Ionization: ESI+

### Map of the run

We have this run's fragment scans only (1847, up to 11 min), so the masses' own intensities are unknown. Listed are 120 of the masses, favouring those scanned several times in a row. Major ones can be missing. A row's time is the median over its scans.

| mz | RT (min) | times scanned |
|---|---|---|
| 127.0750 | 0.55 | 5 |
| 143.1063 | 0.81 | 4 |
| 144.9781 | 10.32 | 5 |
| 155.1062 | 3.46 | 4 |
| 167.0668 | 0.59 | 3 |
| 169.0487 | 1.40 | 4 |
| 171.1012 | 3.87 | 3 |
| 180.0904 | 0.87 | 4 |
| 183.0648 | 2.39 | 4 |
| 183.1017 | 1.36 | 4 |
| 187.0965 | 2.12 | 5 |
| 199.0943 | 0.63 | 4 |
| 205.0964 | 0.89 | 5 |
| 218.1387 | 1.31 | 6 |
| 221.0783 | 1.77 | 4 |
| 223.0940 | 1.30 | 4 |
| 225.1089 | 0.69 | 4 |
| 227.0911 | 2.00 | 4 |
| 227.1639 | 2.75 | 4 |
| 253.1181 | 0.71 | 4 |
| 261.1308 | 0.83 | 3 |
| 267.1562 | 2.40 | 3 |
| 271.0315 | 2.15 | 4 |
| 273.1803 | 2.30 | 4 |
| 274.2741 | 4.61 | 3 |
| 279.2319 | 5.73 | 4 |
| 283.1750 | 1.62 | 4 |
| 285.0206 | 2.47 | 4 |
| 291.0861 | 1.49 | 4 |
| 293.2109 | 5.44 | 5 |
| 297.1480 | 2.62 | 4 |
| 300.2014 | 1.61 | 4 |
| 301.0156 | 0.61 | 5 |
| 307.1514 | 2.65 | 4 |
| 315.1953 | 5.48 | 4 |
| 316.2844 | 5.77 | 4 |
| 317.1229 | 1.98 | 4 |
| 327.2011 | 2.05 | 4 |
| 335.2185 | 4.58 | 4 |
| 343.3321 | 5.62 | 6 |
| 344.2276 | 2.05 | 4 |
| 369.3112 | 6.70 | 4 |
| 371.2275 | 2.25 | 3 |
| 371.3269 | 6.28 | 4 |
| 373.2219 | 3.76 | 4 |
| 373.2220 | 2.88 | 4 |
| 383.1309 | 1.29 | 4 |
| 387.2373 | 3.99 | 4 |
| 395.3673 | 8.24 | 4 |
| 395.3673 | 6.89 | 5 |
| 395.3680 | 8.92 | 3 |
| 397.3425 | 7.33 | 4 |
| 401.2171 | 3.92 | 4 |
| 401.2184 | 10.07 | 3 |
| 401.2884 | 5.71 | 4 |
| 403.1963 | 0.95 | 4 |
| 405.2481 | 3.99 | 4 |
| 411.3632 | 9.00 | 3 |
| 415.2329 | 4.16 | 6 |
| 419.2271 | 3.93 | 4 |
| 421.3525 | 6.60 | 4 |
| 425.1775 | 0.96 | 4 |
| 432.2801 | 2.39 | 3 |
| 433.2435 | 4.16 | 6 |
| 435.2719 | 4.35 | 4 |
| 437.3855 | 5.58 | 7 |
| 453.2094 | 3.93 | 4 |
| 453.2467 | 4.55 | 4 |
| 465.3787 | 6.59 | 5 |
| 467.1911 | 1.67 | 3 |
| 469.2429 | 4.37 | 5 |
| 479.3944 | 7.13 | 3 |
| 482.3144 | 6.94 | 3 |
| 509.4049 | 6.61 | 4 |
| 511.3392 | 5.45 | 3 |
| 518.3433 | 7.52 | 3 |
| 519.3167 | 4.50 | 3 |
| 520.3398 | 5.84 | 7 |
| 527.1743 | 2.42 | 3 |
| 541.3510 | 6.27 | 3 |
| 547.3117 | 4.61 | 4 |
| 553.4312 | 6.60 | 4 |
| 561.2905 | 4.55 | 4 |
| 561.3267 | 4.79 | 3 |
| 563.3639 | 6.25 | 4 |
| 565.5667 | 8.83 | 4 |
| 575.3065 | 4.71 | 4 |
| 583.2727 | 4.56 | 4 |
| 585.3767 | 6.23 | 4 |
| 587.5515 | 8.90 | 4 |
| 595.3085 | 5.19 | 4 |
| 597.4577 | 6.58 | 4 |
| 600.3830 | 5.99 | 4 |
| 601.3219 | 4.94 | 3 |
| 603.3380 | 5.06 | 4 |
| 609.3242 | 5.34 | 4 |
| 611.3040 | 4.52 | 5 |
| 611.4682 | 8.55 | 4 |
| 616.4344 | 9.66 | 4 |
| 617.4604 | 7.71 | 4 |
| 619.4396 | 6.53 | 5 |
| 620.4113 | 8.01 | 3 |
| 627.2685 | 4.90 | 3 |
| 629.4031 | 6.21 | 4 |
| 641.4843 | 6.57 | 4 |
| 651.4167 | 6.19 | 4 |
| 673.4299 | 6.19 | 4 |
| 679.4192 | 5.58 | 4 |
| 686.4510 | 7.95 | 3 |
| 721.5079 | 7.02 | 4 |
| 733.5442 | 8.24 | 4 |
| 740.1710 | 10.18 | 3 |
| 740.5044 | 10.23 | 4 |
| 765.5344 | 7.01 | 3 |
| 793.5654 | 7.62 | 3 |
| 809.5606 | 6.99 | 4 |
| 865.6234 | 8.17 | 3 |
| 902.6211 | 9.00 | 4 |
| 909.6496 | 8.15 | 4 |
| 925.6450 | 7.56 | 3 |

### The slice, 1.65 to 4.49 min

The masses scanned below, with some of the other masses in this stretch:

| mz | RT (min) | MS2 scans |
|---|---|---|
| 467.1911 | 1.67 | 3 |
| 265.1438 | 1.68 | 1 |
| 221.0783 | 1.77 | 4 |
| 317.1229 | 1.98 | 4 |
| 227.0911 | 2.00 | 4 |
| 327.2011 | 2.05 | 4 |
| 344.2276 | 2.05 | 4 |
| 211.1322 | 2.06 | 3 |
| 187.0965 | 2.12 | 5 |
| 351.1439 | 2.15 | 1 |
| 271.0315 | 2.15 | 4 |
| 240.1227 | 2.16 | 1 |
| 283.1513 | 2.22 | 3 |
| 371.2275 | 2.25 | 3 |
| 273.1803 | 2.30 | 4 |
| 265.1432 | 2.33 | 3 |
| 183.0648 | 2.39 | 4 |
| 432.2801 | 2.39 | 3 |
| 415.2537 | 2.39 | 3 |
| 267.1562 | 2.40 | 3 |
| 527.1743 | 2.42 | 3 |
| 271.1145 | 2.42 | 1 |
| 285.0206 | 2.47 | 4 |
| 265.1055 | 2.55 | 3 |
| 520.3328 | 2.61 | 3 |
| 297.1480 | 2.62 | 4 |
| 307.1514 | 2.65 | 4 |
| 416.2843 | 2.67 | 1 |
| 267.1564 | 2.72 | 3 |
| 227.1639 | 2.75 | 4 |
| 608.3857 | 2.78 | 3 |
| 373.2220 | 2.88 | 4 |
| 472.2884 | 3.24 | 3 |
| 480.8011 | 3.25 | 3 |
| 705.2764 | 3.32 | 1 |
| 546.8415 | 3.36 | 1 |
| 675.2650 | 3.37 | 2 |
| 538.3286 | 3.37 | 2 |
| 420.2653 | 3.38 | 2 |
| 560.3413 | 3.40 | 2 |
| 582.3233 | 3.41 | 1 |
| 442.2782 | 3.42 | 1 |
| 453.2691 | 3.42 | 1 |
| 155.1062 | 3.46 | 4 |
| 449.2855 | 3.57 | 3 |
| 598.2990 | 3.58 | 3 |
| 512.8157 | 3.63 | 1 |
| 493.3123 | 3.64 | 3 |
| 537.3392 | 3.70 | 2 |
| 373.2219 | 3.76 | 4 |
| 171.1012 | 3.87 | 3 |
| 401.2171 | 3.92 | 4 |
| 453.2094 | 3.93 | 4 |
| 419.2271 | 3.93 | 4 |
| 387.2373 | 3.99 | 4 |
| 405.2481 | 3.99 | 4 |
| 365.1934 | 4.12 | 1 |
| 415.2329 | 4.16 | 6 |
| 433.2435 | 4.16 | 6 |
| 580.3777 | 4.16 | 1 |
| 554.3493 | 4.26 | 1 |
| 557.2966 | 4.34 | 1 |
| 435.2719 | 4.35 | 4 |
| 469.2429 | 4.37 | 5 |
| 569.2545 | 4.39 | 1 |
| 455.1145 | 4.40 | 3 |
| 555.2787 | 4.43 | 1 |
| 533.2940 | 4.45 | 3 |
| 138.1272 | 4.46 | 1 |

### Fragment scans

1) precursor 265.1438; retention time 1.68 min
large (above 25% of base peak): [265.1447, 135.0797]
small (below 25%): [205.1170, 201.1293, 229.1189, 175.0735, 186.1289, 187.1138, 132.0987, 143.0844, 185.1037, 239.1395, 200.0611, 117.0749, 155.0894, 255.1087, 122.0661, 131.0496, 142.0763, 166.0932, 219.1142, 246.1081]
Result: No confident match or formula.

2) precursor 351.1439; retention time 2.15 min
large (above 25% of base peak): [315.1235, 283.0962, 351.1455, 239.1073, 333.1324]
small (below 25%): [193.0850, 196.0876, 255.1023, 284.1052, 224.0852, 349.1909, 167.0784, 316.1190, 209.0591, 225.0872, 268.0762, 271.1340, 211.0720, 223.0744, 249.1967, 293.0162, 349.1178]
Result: Tentative composition C18H23O7+.

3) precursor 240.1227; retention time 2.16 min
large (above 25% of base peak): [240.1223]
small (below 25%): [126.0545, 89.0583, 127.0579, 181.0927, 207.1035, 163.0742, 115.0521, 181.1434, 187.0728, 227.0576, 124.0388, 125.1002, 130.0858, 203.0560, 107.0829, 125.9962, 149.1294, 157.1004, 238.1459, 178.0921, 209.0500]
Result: Tentative composition C12H18NO4+.

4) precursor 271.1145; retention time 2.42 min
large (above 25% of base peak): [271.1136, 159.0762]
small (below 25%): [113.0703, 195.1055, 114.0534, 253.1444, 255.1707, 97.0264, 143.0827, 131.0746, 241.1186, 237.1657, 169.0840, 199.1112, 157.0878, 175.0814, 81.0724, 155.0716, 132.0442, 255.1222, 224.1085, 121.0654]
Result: Small ions: 113.0703 C5H9N2O+.

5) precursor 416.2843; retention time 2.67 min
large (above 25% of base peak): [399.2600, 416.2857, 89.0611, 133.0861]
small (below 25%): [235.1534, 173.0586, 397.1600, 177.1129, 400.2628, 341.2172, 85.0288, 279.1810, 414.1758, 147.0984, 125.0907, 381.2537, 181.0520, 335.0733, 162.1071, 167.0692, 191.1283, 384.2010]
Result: Small ions: 133.0861 C6H13O3+, 85.0288 C4H5O2+.

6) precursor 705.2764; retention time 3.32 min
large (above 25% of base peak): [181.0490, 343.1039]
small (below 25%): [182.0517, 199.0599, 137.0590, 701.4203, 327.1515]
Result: Tentative composition C35H45O15+. This scan alone may not settle the call.
Assigned peaks:
- 137.0590 C8H9O2+
- 181.0490 C9H9O4+
- 199.0599 C9H11O5+

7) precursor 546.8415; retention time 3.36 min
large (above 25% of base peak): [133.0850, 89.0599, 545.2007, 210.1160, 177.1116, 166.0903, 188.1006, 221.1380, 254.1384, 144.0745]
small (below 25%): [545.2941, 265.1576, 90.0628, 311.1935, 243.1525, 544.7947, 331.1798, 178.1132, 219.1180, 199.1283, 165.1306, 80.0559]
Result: Small ions: 89.0599 C4H9O2+.

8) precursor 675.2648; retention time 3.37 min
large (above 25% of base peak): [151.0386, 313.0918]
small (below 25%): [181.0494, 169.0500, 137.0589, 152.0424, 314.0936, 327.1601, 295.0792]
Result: Tentatively COc1cc(CC(CO)C(CO)Cc2ccc(OC3OC(COC(=O)c4ccc(O)c(OC)c4)C(O)C(O)C3O)c(OC)c2)ccc1O or a related isomer (C34H42O14, [M+H]+). Likely class: Lignan glycosides.
Chance of each structure for C34H42O14 [M+H]+:
- 0.41 COc1cc(CC(CO)C(CO)Cc2ccc(OC3OC(COC(=O)c4ccc(O)c(OC)c4)C(O)C(O)C3O)c(OC)c2)ccc1O
- 0.59 other
Assigned peaks:
- 137.0589 C8H9O2+
- 151.0386 C8H7O3+
- 169.0500 C8H9O4+
- 181.0494 C9H9O4+
- 313.0918 C14H17O8+

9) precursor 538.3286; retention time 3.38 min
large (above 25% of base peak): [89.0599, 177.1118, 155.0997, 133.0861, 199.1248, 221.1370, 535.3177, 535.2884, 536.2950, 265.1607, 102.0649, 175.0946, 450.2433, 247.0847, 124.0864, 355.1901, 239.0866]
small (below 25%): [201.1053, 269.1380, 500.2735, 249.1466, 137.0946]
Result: Small ions: 133.0861 C6H13O3+, 124.0864 C6H10N3+, 89.0599 C4H9O2+.

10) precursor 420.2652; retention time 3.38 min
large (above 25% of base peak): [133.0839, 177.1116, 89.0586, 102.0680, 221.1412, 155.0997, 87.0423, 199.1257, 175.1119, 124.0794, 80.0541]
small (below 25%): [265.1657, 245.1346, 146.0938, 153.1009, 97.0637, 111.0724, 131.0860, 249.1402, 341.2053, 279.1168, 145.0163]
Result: No annotation.

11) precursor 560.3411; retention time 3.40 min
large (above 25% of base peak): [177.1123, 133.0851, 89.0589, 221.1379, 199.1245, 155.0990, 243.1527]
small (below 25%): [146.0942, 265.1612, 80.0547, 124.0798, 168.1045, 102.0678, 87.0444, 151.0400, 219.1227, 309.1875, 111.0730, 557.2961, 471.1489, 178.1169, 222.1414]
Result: Tentative composition C28H50NO10+. This scan alone may not settle the call.
Assigned peaks:
- 87.0444 C4H7O2+
- 89.0589 C4H9O2+
- 133.0851 C6H13O3+
- 219.1227 C10H19O5+
- 221.1379 C10H21O5+

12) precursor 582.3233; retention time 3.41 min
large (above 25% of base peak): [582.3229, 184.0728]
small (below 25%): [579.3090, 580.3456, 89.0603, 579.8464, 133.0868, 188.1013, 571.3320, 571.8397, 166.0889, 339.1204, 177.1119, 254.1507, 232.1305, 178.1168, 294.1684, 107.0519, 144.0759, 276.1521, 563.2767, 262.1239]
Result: Small ions: 144.0759 C5H10N3O2+.

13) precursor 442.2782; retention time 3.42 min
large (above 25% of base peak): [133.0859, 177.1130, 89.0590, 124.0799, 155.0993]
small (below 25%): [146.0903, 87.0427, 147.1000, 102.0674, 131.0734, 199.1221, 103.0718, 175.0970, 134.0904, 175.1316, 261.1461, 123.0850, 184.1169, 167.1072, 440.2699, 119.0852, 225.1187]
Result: Tentative composition C23H40NO7+. This scan alone may not settle the call.
Assigned peaks:
- 89.0590 C4H9O2+
- 119.0852 C9H11+
- 131.0734 C9H9N+•
- 133.0859 C6H13O3+
- 167.1072 C10H15O2+
- 175.0970 C8H15O4+
- 175.1316 C9H19O3+

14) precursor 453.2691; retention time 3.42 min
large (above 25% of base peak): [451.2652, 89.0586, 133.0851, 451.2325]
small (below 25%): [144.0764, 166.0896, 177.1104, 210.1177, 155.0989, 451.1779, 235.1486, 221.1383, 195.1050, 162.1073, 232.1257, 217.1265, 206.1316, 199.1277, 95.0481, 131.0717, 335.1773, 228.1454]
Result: Tentative composition C21H41O10+. This scan alone may not settle the call.

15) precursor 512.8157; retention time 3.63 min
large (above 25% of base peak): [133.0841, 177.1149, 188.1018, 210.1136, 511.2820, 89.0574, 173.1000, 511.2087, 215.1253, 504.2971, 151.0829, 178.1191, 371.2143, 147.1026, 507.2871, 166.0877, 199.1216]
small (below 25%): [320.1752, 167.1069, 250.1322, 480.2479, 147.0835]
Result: Small ions: 167.1069 C10H15O2+.

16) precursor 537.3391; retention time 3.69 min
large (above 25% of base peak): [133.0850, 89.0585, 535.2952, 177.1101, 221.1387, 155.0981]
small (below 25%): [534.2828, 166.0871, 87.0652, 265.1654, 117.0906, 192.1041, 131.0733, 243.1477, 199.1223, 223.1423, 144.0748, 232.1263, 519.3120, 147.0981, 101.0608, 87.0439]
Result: Tentative composition C27H54O6PS+. This scan alone may not settle the call.

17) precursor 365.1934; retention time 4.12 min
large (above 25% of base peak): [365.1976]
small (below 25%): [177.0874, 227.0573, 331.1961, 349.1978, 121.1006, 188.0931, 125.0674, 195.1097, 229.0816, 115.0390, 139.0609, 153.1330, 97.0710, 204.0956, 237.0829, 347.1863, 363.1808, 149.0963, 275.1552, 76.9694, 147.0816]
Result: Small ions: 149.0963 C10H13O+, 139.0609 C5H7N4O+, 121.1006 C9H13+, 115.0390 C5H7O3+.

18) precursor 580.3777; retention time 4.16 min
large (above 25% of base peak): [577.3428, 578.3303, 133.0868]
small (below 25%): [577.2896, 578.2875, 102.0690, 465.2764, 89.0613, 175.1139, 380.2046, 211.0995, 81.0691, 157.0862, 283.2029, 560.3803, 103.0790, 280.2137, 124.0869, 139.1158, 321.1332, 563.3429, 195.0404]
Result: Small ions: 157.0862 C8H13O3+, 124.0869 C6H10N3+, 81.0691 C6H9+.

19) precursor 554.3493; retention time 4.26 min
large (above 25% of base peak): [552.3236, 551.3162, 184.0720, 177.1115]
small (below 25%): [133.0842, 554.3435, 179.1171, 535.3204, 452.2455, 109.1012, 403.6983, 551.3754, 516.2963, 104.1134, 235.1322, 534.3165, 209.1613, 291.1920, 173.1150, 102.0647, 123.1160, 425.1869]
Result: Small ions: 123.1160 C9H15+, 109.1012 C8H13+.

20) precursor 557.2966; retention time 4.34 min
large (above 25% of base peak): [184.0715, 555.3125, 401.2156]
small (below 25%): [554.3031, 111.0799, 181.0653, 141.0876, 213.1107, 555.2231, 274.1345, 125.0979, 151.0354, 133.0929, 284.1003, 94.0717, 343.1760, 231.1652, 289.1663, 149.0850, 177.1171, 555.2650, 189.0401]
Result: No annotation.

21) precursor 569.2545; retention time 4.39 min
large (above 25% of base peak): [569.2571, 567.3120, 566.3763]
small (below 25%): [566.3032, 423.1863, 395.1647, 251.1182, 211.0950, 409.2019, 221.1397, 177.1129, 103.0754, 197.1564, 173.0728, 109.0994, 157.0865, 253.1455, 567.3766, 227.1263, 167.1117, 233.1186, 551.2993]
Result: Small ions: 103.0754 C5H11O2+.

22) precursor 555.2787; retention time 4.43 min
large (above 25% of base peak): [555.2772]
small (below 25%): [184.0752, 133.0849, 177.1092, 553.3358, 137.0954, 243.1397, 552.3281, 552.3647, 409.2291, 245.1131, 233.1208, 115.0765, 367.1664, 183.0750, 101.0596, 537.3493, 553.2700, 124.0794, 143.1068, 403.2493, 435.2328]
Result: Small ions: 143.1068 C8H15O2+, 101.0596 C5H9O2+.

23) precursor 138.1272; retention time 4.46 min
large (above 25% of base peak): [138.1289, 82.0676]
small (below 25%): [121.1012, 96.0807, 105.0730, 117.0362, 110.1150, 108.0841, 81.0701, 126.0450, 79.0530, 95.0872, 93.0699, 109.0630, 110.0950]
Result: Composition C9H16N+; not identified further. This scan alone may not settle the call.

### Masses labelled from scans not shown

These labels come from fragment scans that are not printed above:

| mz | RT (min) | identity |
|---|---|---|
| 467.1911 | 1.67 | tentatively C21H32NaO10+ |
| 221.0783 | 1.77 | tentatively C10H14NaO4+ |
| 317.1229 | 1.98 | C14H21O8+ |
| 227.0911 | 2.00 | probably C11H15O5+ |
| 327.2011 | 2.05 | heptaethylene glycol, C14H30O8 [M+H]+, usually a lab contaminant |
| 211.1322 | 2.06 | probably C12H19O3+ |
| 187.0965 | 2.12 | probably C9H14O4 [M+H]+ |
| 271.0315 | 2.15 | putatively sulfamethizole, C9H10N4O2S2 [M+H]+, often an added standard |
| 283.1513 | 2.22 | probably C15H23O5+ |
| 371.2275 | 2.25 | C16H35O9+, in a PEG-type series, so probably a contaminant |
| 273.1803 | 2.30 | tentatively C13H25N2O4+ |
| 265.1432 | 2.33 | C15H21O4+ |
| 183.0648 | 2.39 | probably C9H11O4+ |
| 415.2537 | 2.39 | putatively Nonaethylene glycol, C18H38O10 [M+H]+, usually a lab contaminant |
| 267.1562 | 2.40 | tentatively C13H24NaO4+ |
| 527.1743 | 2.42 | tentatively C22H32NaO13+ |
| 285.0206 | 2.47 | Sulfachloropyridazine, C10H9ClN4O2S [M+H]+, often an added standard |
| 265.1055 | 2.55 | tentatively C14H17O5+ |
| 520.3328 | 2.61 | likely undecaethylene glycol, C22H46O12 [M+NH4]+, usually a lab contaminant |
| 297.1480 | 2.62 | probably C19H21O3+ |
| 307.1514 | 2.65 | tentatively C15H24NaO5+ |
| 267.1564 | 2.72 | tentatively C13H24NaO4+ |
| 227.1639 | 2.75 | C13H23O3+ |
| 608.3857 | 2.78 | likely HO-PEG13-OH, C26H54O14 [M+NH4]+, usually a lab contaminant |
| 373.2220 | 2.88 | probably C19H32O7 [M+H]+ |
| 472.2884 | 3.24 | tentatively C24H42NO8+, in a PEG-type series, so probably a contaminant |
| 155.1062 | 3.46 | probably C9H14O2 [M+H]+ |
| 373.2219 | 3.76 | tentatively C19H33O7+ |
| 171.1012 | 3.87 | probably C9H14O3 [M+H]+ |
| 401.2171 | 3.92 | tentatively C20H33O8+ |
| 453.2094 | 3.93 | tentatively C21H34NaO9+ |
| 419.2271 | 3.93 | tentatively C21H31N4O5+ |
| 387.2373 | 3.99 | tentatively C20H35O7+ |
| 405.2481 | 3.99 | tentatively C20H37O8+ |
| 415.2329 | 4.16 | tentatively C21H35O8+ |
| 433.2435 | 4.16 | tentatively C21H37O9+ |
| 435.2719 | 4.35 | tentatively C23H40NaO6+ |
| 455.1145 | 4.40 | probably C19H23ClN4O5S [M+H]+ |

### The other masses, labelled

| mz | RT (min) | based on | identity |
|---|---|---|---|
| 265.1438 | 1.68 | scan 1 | unknown |
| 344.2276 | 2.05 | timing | probably [M+NH4]+ of the molecule that gives 327.2011 (heptaethylene glycol), usually a lab contaminant |
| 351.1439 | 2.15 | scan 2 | tentatively C18H23O7+ |
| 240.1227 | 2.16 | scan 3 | tentatively C12H18NO4+ |
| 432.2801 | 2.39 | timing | probably [M+NH4]+ of the molecule that gives 415.2537 (putatively Nonaethylene glycol), usually a lab contaminant |
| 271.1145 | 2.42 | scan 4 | unknown |
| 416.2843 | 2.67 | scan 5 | unknown |
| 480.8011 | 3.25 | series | likely an ethoxylated polymer, one of a series 44.026 Da apart in neutral mass |
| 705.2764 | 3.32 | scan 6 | tentatively C35H45O15+ |
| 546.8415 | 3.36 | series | likely an ethoxylated polymer, one of a series 44.026 Da apart in neutral mass |
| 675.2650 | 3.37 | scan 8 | tentatively COc1cc(CC(CO)C(CO)Cc2ccc(OC3OC(COC(=O)c4ccc(O)c(OC)c4)C(O)C(O)C3O)c(OC)c2)ccc1O or an isomer, C34H42O14 [M+H]+ |
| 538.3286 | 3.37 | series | likely an ethoxylated polymer, one of a series 44.026 Da apart in neutral mass |
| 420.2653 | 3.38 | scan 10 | unknown |
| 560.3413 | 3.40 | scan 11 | tentatively C28H50NO10+, in a PEG-type series, so probably a contaminant |
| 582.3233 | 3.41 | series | likely an ethoxylated polymer, one of a series 44.026 Da apart in neutral mass |
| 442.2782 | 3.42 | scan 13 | tentatively C23H40NO7+ |
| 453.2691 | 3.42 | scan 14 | tentatively C21H41O10+ |
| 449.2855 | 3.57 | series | likely an ethoxylated polymer, one of a series 44.026 Da apart in neutral mass |
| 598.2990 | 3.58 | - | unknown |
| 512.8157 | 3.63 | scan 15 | unknown |
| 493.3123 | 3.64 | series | likely an ethoxylated polymer, one of a series 44.026 Da apart in neutral mass |
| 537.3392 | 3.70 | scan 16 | tentatively C27H54O6PS+, in a PEG-type series, so probably a contaminant |
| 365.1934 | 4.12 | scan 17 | unknown |
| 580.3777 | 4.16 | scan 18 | unknown |
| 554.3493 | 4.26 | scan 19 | unknown |
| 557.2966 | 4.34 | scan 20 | unknown |
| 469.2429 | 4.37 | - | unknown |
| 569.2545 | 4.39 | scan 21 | unknown |
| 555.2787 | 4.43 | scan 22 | unknown |
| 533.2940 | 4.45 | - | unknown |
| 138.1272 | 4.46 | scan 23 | probably C9H16N+ |

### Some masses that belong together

- At 2.05 min, 2 masses probably come from one molecule, heptaethylene glycol (C14H30O8), usually a lab contaminant: 327.2011 [M+H]+ and 344.2276 [M+NH4]+.
- At 2.39 min, 2 masses probably come from one molecule, putatively Nonaethylene glycol (C18H38O10), usually a lab contaminant: 415.2537 [M+H]+ and 432.2801 [M+NH4]+.